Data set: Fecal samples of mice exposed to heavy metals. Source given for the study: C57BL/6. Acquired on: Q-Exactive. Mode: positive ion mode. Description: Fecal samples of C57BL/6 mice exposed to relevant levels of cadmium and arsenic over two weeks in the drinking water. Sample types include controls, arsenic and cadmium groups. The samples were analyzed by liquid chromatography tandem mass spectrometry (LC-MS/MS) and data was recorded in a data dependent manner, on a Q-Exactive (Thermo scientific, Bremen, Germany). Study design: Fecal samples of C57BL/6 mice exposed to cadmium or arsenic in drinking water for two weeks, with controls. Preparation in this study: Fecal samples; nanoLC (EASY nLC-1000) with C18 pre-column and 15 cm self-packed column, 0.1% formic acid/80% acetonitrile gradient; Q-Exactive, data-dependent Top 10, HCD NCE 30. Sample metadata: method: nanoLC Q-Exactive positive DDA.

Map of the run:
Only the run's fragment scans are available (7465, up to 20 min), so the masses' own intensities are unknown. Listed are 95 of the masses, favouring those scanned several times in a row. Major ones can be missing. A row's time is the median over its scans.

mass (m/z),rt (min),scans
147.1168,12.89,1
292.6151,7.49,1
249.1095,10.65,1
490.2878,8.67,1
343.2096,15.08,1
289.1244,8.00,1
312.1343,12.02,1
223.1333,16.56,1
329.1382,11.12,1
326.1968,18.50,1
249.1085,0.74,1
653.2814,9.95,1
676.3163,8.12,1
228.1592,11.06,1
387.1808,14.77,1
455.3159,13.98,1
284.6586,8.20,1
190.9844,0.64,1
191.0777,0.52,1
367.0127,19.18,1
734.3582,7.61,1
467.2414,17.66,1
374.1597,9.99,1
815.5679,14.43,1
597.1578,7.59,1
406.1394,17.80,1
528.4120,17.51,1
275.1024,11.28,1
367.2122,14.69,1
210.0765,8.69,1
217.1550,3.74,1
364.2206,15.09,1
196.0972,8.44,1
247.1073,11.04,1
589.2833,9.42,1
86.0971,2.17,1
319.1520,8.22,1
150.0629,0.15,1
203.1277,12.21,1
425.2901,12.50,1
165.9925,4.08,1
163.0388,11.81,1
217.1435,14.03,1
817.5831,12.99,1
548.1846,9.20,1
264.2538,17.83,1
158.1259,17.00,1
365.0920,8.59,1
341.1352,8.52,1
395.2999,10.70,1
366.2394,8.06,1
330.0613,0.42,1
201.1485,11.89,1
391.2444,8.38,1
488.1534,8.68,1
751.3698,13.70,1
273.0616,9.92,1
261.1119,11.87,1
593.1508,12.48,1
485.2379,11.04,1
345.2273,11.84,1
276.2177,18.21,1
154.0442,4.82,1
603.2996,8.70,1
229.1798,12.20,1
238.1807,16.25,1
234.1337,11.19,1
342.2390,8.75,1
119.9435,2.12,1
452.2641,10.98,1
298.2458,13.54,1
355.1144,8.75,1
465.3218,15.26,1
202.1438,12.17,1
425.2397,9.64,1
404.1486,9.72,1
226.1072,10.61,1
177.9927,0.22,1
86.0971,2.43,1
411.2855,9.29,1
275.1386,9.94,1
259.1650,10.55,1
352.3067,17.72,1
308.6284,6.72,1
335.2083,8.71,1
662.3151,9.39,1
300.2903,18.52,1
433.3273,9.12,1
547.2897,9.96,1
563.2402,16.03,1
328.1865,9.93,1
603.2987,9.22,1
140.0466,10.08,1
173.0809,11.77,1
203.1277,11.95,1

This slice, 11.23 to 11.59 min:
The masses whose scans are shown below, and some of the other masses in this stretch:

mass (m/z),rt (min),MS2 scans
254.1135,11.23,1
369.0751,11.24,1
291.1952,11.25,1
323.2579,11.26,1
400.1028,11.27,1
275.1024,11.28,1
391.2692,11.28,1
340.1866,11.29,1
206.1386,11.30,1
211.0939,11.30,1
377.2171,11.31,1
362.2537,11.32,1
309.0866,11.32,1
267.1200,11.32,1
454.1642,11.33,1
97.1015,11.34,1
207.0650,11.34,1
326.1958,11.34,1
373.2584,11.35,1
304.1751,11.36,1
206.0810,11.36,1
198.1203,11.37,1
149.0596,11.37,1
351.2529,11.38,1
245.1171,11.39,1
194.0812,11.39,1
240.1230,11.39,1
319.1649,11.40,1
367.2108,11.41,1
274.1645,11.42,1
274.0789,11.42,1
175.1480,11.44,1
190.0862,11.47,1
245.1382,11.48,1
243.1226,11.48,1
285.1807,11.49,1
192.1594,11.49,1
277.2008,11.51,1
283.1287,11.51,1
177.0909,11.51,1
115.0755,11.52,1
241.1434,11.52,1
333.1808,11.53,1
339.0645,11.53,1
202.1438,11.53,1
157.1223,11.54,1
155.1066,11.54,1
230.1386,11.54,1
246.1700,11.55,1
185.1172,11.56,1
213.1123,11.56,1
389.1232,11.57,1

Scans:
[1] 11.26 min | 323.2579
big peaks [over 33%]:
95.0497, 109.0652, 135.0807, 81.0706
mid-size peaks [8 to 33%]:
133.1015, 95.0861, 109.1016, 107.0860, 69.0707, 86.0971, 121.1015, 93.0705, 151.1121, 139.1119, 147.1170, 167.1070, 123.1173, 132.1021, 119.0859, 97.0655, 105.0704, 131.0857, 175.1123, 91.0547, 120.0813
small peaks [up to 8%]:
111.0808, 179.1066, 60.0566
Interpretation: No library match. No formula scored well. By mass alone: 147.1170 C11H15+, 133.1015 C10H13+, 123.1173 C9H15+, 121.1015 C9H13+, 120.0813 C8H10N+, 119.0859 C9H11+, 109.1016 C8H13+, 107.0860 C8H11+, 105.0704 C8H9+, 97.0655 C6H9O+, 95.0861 C7H11+, 95.0497 C6H7O+, 93.0705 C7H9+, 91.0547 C7H7+, 86.0971 C5H12N+, 81.0706 C6H9+, 69.0707 C5H9+.

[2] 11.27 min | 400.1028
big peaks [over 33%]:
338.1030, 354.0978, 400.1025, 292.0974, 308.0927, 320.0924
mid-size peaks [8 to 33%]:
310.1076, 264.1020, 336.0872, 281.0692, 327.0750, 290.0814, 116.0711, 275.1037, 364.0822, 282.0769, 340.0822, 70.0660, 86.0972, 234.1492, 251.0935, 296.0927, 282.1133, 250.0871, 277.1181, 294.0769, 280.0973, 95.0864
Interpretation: Ion formula C20H18NO8+; adduct and structure open.
Annotated peaks:
  m/z 70.0660 C4H8N+
  m/z 95.0864 C7H11+
  m/z 116.0711 C5H10NO2+
  m/z 250.0871 C16H12NO2+
  m/z 264.1020 C17H14NO2+
  m/z 280.0973 C17H14NO3+
  m/z 281.0692 C16H11NO4+•
  m/z 282.0769 C16H12NO4+
  m/z 282.1133 C17H16NO3+
  m/z 290.0814 C18H12NO3+
  m/z 292.0974 C18H14NO3+
  m/z 294.0769 C17H12NO4+
  m/z 296.0927 C17H14NO4+
  m/z 308.0927 C18H14NO4+ (C2H4O4 lost)
  m/z 310.1076 C18H16NO4+ (C2H2O4 lost)
  m/z 320.0924 C19H14NO4+ (CH4O4 lost)
  m/z 327.0750 C17H13NO6+•
  m/z 336.0872 C19H14NO5+ (CH2O2 + H2O lost)
  m/z 338.1030 C19H16NO5+ (CH2O3 lost)
  m/z 340.0822 C18H14NO6+ (C2H4O2 lost)
  m/z 354.0978 C19H16NO6+ (CH2O2 lost)
  m/z 364.0822 C20H14NO6+ (2 H2O lost)
  m/z 400.1025 C20H18NO8+ precursor

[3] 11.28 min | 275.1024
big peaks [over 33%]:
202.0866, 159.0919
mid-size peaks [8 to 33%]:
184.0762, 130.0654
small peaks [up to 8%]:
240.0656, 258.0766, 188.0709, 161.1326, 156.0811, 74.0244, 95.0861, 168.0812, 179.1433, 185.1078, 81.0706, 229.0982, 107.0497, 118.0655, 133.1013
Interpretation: Ion formula C14H15N2O4+; adduct and structure open.
Annotated peaks:
  m/z 74.0244 C2H4NO2+
  m/z 95.0861 C7H11+
  m/z 130.0654 C9H8N+
  m/z 156.0811 C11H10N+
  m/z 159.0919 C10H11N2+
  m/z 168.0812 C12H10N+
  m/z 184.0762 C12H10NO+ (C2H5NO3 lost)
  m/z 188.0709 C11H10NO2+ (C3H5NO2 lost)
  m/z 202.0866 C12H12NO2+ (C2H3NO2 lost)
  m/z 240.0656 C14H10NO3+ (H2O + NH3 lost)
  m/z 258.0766 C14H12NO4+ (NH3 lost)

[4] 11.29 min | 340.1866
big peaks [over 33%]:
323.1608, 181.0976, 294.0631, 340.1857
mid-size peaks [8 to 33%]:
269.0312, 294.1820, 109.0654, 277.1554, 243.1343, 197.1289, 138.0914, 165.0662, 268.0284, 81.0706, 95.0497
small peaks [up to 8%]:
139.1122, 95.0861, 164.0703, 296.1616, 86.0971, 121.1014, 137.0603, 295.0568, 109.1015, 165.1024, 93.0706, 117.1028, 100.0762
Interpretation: Likely formula C16H25N3O5 ([M+H]+, ion C16H26N3O5+).
Annotated peaks:
  m/z 81.0706 C6H9+
  m/z 86.0971 C5H12N+
  m/z 93.0706 C7H9+
  m/z 95.0497 C6H7O+
  m/z 95.0861 C7H11+
  m/z 100.0762 C5H10NO+
  m/z 109.0654 C7H9O+
  m/z 109.1015 C8H13+
  m/z 117.1028 C5H13N2O+
  m/z 121.1014 C9H13+
  m/z 137.0603 C8H9O2+
  m/z 138.0914 C8H12NO+
  m/z 139.1122 C9H15O+
  m/z 165.0662 C8H9N2O2+
  m/z 165.1024 C9H13N2O+
  m/z 181.0976 C9H13N2O2+
  m/z 197.1289 C10H17N2O2+
  m/z 243.1343 C11H19N2O4+ (C5H7NO lost)
  m/z 277.1554 C15H21N2O3+ (CH5NO2 lost)
  m/z 294.1820 C15H24N3O3+ (CH2O2 lost)
  m/z 296.1616 C14H22N3O4+ (C2H4O lost)
  m/z 323.1608 C16H23N2O5+ (NH3 lost)
  m/z 340.1857 C16H26N3O5+ precursor

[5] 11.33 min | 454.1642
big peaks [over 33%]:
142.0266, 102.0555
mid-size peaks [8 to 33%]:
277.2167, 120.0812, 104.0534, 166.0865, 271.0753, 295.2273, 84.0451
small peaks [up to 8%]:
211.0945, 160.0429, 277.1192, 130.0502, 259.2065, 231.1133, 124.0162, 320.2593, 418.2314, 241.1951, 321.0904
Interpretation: Likely formula C20H27N3O7S ([M+H]+, ion C20H28N3O7S+). Likely class: Polypeptides.
Annotated peaks:
  m/z 84.0451 C4H6NO+
  m/z 102.0555 C4H8NO2+
  m/z 104.0534 C4H10NS+
  m/z 120.0812 C8H10N+
  m/z 130.0502 C5H8NO3+
  m/z 142.0266 C6H6O4+•
  m/z 160.0429 C6H10NO2S+
  m/z 166.0865 C9H12NO2+
  m/z 211.0945 C6H15N2O6+
  m/z 231.1133 C13H15N2O2+
  m/z 259.2065 C18H27O+
  m/z 277.1192 C14H17N2O4+
Ranked candidates for C20H27N3O7S [M+H]+:
  0.21 CSCCC(NC=O)C(=O)NC(CCC(=O)O)C(=O)NC(Cc1ccccc1)C(=O)O (in silico)
  0.79 not listed

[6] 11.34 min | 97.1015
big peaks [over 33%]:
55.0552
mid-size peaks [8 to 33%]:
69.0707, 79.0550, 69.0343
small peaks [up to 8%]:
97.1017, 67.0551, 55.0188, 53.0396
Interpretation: Ion formula C7H13+; adduct and structure open.
Annotated peaks:
  m/z 55.0552 C4H7+ (C3H6 lost)
  m/z 67.0551 C5H7+ (C2H6 lost)
  m/z 69.0707 C5H9+ (C2H4 lost)
  m/z 97.1017 C7H13+ precursor

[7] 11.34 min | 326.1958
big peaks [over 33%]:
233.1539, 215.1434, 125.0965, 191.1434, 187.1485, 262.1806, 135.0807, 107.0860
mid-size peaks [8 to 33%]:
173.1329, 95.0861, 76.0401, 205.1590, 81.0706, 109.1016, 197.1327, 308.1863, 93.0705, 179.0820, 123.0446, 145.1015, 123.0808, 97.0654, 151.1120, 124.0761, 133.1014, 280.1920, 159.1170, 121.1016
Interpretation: Ion formula C17H28NO5+; adduct and structure open.
Annotated peaks:
  m/z 76.0401 C2H6NO2+
  m/z 81.0706 C6H9+
  m/z 93.0705 C7H9+
  m/z 95.0861 C7H11+
  m/z 97.0654 C6H9O+
  m/z 107.0860 C8H11+
  m/z 109.1016 C8H13+
  m/z 121.1016 C9H13+
  m/z 123.0446 C7H7O2+
  m/z 123.0808 C8H11O+
  m/z 124.0761 C7H10NO+
  m/z 125.0965 C8H13O+
  m/z 133.1014 C10H13+
  m/z 135.0807 C9H11O+
  m/z 145.1015 C11H13+
  m/z 151.1120 C10H15O+
  m/z 159.1170 C12H15+
  m/z 173.1329 C13H17+
  m/z 187.1485 C14H19+
  m/z 191.1434 C13H19O+
  m/z 197.1327 C15H17+
  m/z 205.1590 C14H21O+
  m/z 215.1434 C15H19O+
  m/z 233.1539 C15H21O2+ (C2H7NO3 lost)
  m/z 262.1806 C16H24NO2+ (CH2O2 + H2O lost)
  m/z 280.1920 C16H26NO3+ (CH2O2 lost)
  m/z 308.1863 C17H26NO4+ (H2O lost)

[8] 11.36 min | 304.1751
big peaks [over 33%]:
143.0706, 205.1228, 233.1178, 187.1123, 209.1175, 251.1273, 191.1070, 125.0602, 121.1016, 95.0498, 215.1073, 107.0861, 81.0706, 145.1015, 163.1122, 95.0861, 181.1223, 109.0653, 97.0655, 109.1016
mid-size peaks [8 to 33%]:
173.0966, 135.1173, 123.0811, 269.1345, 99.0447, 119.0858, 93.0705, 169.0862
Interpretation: Ion formula C14H26NO6+; adduct and structure open.
Annotated peaks:
  m/z 81.0706 C6H9+
  m/z 93.0705 C7H9+
  m/z 95.0498 C6H7O+
  m/z 95.0861 C7H11+
  m/z 97.0655 C6H9O+
  m/z 99.0447 C5H7O2+
  m/z 107.0861 C8H11+
  m/z 109.0653 C7H9O+
  m/z 109.1016 C8H13+
  m/z 119.0858 C9H11+
  m/z 121.1016 C9H13+
  m/z 123.0811 C8H11O+
  m/z 125.0602 C7H9O2+
  m/z 135.1173 C10H15+
  m/z 143.0706 C7H11O3+
  m/z 145.1015 C11H13+
  m/z 163.1122 C11H15O+
  m/z 169.0862 C9H13O3+
  m/z 173.0966 C12H13O+
  m/z 181.1223 C11H17O2+
  m/z 187.1123 C13H15O+
  m/z 191.1070 C12H15O2+
  m/z 205.1228 C13H17O2+
  m/z 209.1175 C12H17O3+
  m/z 215.1073 C14H15O2+
  m/z 233.1178 C14H17O3+

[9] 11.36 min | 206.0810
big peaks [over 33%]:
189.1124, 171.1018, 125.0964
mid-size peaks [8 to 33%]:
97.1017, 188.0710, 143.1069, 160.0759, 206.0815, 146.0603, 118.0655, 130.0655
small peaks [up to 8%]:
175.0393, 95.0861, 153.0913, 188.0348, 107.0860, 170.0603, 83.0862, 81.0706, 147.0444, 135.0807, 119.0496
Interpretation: Ion formula C11H12NO3+; adduct and structure open. Much of the strong signal is not assigned to this ion.

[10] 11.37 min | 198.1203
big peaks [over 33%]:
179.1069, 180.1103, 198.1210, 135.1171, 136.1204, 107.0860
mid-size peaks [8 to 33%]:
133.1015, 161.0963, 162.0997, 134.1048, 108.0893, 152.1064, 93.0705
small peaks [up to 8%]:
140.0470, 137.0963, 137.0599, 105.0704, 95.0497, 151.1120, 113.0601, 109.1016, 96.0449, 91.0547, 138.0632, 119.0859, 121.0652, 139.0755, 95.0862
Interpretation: [M+H]+ of C11H16O3, probably Loliolide, CC1(C)CC(O)CC2(C)OC(=O)C=C12. Likely class: Benzofurans. The selected precursor is its M+1 isotope peak.

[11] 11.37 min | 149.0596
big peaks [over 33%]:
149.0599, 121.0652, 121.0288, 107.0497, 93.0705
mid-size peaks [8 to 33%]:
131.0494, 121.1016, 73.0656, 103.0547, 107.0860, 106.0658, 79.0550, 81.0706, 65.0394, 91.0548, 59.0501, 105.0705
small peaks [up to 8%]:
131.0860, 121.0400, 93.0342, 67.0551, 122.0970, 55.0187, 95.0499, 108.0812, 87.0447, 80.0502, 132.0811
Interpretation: Ion formula C9H9O2+; adduct and structure open.
Annotated peaks:
  m/z 55.0187 C3H3O+ (C6H6O lost)
  m/z 65.0394 C5H5+ (C4H4O2 lost)
  m/z 67.0551 C5H7+ (C4H2O2 lost)
  m/z 79.0550 C6H7+ (C3H2O2 lost)
  m/z 91.0548 C7H7+ (C2H2O2 lost)
  m/z 93.0342 C6H5O+ (C3H4O lost)
  m/z 93.0705 C7H9+ (C2O2 lost)
  m/z 95.0499 C6H7O+ (C3H2O lost)
  m/z 103.0547 C8H7+ (CH2O2 lost)
  m/z 105.0705 C8H9+ (CO2 lost)
  m/z 107.0497 C7H7O+ (C2H2O lost)
  m/z 121.0288 C7H5O2+ (C2H4 lost)
  m/z 121.0652 C8H9O+ (CO lost)
  m/z 131.0494 C9H7O+ (H2O lost)
  m/z 149.0599 C9H9O2+ precursor

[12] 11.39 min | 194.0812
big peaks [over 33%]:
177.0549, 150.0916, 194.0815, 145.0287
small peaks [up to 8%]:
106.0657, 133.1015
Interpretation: Ion formula C10H12NO3+; adduct and structure open. Likely class: Cinnamic acids and derivatives.
Annotated peaks:
  m/z 106.0657 C7H8N+ (C3H4O3 lost)
  m/z 145.0287 C9H5O2+
  m/z 150.0916 C9H12NO+ (CO2 lost)
  m/z 177.0549 C10H9O3+ (NH3 lost)
  m/z 194.0815 C10H12NO3+ precursor

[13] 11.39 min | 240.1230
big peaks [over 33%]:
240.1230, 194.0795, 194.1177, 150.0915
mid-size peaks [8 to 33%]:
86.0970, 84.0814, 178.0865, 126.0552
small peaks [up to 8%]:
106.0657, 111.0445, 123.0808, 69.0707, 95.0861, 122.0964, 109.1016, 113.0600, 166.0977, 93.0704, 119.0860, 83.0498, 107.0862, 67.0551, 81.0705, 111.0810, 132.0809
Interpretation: Likely formula C12H17NO4 ([M+H]+, ion C12H18NO4+).
Annotated peaks:
  m/z 69.0707 C5H9+
  m/z 84.0814 C5H10N+
  m/z 86.0970 C5H12N+
  m/z 95.0861 C7H11+
  m/z 106.0657 C7H8N+
  m/z 109.1016 C8H13+
  m/z 111.0445 C6H7O2+
  m/z 122.0964 C8H12N+
  m/z 123.0808 C8H11O+
  m/z 126.0552 C6H8NO2+
  m/z 150.0915 C9H12NO+ (C3H6O3 lost)
  m/z 178.0865 C10H12NO2+ (C2H6O2 lost)
  m/z 194.1177 C11H16NO2+ (CH2O2 lost)
  m/z 240.1230 C12H18NO4+ precursor

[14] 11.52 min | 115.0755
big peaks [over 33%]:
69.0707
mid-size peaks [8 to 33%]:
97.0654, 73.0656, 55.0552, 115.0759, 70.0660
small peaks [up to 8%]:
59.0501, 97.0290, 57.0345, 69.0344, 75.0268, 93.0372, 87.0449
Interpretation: Likely formula C6H10O2 ([M+H]+, ion C6H11O2+).
Annotated peaks:
  m/z 55.0552 C4H7+ (C2H4O2 lost)
  m/z 57.0345 C3H5O+ (C3H6O lost)
  m/z 59.0501 C3H7O+ (C3H4O lost)
  m/z 69.0344 C4H5O+ (C2H6O lost)
  m/z 69.0707 C5H9+ (CH2O2 lost)
  m/z 73.0656 C4H9O+ (C2H2O lost)
  m/z 97.0654 C6H9O+ (H2O lost)
  m/z 115.0759 C6H11O2+ precursor

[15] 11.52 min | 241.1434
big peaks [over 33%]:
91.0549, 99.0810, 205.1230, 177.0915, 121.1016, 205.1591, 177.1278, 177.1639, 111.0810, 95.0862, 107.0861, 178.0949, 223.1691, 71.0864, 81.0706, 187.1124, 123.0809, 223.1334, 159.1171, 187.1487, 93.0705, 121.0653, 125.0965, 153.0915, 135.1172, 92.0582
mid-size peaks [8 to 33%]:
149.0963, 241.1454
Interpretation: Likely formula C13H20O4 ([M+H]+, ion C13H21O4+).
Annotated peaks:
  m/z 71.0864 C5H11+
  m/z 81.0706 C6H9+
  m/z 91.0549 C7H7+
  m/z 93.0705 C7H9+
  m/z 95.0862 C7H11+
  m/z 99.0810 C6H11O+
  m/z 107.0861 C8H11+
  m/z 111.0810 C7H11O+
  m/z 121.0653 C8H9O+
  m/z 121.1016 C9H13+
  m/z 123.0809 C8H11O+
  m/z 125.0965 C8H13O+
  m/z 135.1172 C10H15+
  m/z 149.0963 C10H13O+ (C3H8O3 lost)
  m/z 153.0915 C9H13O2+ (C4H8O2 lost)
  m/z 159.1171 C12H15+
  m/z 177.0915 C11H13O2+
  m/z 177.1278 C12H17O+ (CH2O2 + H2O lost)
  m/z 187.1124 C13H15O+ (3 H2O lost)
  m/z 205.1230 C13H17O2+ (2 H2O lost)
  m/z 223.1334 C13H19O3+ (H2O lost)
  m/z 241.1454 C13H21O4+ precursor

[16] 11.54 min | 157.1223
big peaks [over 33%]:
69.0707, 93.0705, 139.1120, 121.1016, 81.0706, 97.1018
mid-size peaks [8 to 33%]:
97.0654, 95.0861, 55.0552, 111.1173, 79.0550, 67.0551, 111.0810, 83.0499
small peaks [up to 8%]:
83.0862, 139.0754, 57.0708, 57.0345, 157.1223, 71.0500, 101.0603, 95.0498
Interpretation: Ion formula C9H17O2+; adduct and structure open. Likely class: Lactones.
Annotated peaks:
  m/z 55.0552 C4H7+
  m/z 57.0345 C3H5O+
  m/z 57.0708 C4H9+
  m/z 67.0551 C5H7+ (C4H10O2 lost)
  m/z 69.0707 C5H9+ (C4H8O2 lost)
  m/z 79.0550 C6H7+
  m/z 81.0706 C6H9+ (C3H8O2 lost)
  m/z 83.0499 C5H7O+ (C4H10O lost)
  m/z 83.0862 C6H11+ (C3H6O2 lost)
  m/z 93.0705 C7H9+
  m/z 95.0861 C7H11+ (C2H6O2 lost)
  m/z 97.0654 C6H9O+ (C3H8O lost)
  m/z 97.1018 C7H13+ (C2H4O2 lost)
  m/z 111.0810 C7H11O+ (C2H6O lost)
  m/z 111.1173 C8H15+ (CH2O2 lost)
  m/z 121.1016 C9H13+ (2 H2O lost)
  m/z 139.1120 C9H15O+ (H2O lost)
  m/z 157.1223 C9H17O2+ precursor

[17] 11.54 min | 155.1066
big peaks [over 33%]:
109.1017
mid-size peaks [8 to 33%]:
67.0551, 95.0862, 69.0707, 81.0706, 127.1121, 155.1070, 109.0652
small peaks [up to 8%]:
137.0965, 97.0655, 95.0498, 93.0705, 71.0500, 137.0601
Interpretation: Ion formula C9H15O2+; adduct and structure open.
Annotated peaks:
  m/z 67.0551 C5H7+ (C4H8O2 lost)
  m/z 69.0707 C5H9+ (C4H6O2 lost)
  m/z 81.0706 C6H9+ (C3H6O2 lost)
  m/z 93.0705 C7H9+ (C2H6O2 lost)
  m/z 95.0498 C6H7O+ (C3H8O lost)
  m/z 95.0862 C7H11+ (C2H4O2 lost)
  m/z 97.0655 C6H9O+ (C3H6O lost)
  m/z 109.0652 C7H9O+ (C2H6O lost)
  m/z 109.1017 C8H13+ (CH2O2 lost)
  m/z 127.1121 C8H15O+ (CO lost)
  m/z 137.0965 C9H13O+ (H2O lost)
  m/z 155.1070 C9H15O2+ precursor

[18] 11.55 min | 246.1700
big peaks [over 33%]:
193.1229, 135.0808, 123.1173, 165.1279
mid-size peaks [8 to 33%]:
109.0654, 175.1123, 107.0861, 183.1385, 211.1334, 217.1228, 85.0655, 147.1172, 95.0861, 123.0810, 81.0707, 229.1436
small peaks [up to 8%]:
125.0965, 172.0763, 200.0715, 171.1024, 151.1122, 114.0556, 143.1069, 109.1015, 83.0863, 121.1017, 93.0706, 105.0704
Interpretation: Ion formula C12H24NO4+; adduct and structure open.
Annotated peaks:
  m/z 81.0707 C6H9+
  m/z 83.0863 C6H11+
  m/z 85.0655 C5H9O+
  m/z 93.0706 C7H9+
  m/z 95.0861 C7H11+
  m/z 105.0704 C8H9+
  m/z 107.0861 C8H11+
  m/z 109.0654 C7H9O+
  m/z 109.1015 C8H13+
  m/z 121.1017 C9H13+
  m/z 123.0810 C8H11O+
  m/z 123.1173 C9H15+
  m/z 125.0965 C8H13O+
  m/z 135.0808 C9H11O+
  m/z 143.1069 C8H15O2+
  m/z 147.1172 C11H15+
  m/z 151.1122 C10H15O+
  m/z 165.1279 C11H17O+
  m/z 171.1024 C9H15O3+ (C3H9NO lost)
  m/z 175.1123 C12H15O+
  m/z 183.1385 C11H19O2+ (CH5NO2 lost)
  m/z 193.1229 C12H17O2+ (2 H2O + NH3 lost)
  m/z 211.1334 C12H19O3+ (H2O + NH3 lost)
  m/z 229.1436 C12H21O4+ (NH3 lost)

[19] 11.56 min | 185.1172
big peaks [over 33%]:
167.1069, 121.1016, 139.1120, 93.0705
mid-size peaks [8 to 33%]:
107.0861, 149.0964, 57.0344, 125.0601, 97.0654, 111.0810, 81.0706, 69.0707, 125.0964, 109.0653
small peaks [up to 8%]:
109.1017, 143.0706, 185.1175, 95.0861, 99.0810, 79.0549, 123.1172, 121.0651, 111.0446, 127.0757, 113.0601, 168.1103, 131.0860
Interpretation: Level 3: related to the [M+H]+ ion of Loliolide, CC1(C)CC(O)CC2(C)OC(=O)C=C12, with -C (-12.0000 Da). That gives C10H16O3 ([M+H]+). Treat the relationship as a lead only.
Annotated peaks:
  m/z 69.0707 C5H9+
  m/z 79.0549 C6H7+
  m/z 81.0706 C6H9+
  m/z 93.0705 C7H9+ (C3H8O3 lost)
  m/z 95.0861 C7H11+ (C3H6O3 lost)
  m/z 97.0654 C6H9O+ (C4H8O2 lost)
  m/z 107.0861 C8H11+ (C2H6O3 lost)
  m/z 109.0653 C7H9O+ (C3H8O2 lost)
  m/z 109.1017 C8H13+ (C2H4O3 lost)
  m/z 111.0446 C6H7O2+ (C4H10O lost)
  m/z 111.0810 C7H11O+ (C3H6O2 lost)
  m/z 113.0601 C6H9O2+ (C4H8O lost)
  m/z 121.0651 C8H9O+
  m/z 121.1016 C9H13+ (CH2O2 + H2O lost)
  m/z 123.1172 C9H15+ (CH2O3 lost)
  m/z 125.0601 C7H9O2+ (C3H8O lost)
  m/z 125.0964 C8H13O+ (C2H4O2 lost)
  m/z 131.0860 C10H11+ (3 H2O lost)
  m/z 139.1120 C9H15O+ (CH2O2 lost)
  m/z 149.0964 C10H13O+ (2 H2O lost)
  m/z 167.1069 C10H15O2+ (H2O lost)
  m/z 185.1175 C10H17O3+ precursor

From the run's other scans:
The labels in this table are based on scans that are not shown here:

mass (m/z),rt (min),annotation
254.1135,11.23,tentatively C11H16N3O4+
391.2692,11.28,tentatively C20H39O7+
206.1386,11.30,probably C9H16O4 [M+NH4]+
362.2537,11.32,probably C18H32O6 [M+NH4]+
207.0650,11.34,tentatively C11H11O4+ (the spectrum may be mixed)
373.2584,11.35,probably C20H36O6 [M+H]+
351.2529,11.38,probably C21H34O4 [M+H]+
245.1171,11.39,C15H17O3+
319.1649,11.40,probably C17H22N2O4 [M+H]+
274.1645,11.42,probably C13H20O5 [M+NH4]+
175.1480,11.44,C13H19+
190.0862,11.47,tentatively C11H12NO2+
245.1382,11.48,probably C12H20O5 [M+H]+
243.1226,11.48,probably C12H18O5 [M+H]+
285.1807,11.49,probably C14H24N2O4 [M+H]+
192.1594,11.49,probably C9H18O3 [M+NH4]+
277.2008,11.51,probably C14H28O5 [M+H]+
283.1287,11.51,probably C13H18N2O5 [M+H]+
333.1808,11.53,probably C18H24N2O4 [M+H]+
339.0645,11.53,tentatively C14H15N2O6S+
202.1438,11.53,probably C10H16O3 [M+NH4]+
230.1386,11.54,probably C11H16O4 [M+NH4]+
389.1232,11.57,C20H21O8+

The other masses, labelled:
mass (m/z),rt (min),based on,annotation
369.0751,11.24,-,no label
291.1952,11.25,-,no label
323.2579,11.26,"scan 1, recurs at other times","no label (perhaps background, or a peak's tail)"
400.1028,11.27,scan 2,C20H18NO8+
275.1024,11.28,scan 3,C14H15N2O4+
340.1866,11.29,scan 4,probably C16H25N3O5 [M+H]+
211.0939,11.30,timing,probably [M+Na]+ of the molecule that gives 206.1386 (C9H16O4)
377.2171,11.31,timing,probably [2M+H]+ of the molecule that gives 206.1386 (C9H16O4)
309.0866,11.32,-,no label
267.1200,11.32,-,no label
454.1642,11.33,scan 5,probably C20H27N3O7S [M+H]+
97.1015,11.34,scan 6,C7H13+
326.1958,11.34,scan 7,C17H28NO5+
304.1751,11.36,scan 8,C14H26NO6+
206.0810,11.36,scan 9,probably C11H12NO3+ (the spectrum may be mixed)
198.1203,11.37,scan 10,perhaps an isotope peak of C11H17O3+
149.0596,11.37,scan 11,C9H9O2+
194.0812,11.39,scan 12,C10H12NO3+
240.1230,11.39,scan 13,probably C12H17NO4 [M+H]+
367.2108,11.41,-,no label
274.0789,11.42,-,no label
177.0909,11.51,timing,probably [M+H-2H2O]+ of the molecule that gives 230.1386 (C11H16O4)
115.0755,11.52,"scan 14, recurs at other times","probably C6H10O2 [M+H]+ (perhaps background, or a peak's tail)"
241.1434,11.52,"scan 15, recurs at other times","probably C13H20O4 [M+H]+ (perhaps background, or a peak's tail)"
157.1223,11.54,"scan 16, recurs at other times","C9H17O2+ (perhaps background, or a peak's tail)"
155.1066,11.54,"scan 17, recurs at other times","C9H15O2+ (perhaps background, or a peak's tail)"
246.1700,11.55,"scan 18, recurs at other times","C12H24NO4+ (perhaps background, or a peak's tail)"
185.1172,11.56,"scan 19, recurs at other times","probably C10H16O3 [M+H]+ (perhaps background, or a peak's tail)"
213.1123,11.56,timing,probably [M+H]+ of the molecule that gives 230.1386 (C11H16O4)

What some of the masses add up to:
- At 11.30 min, 3 masses probably come from one molecule, C9H16O4: 206.1386 [M+NH4]+, 211.0939 [M+Na]+ and 377.2171 [2M+H]+.
- At 11.54 min, 3 masses probably come from one molecule, C11H16O4: 230.1386 [M+NH4]+, 213.1123 [M+H]+ and 177.0909 [M+H-2H2O]+.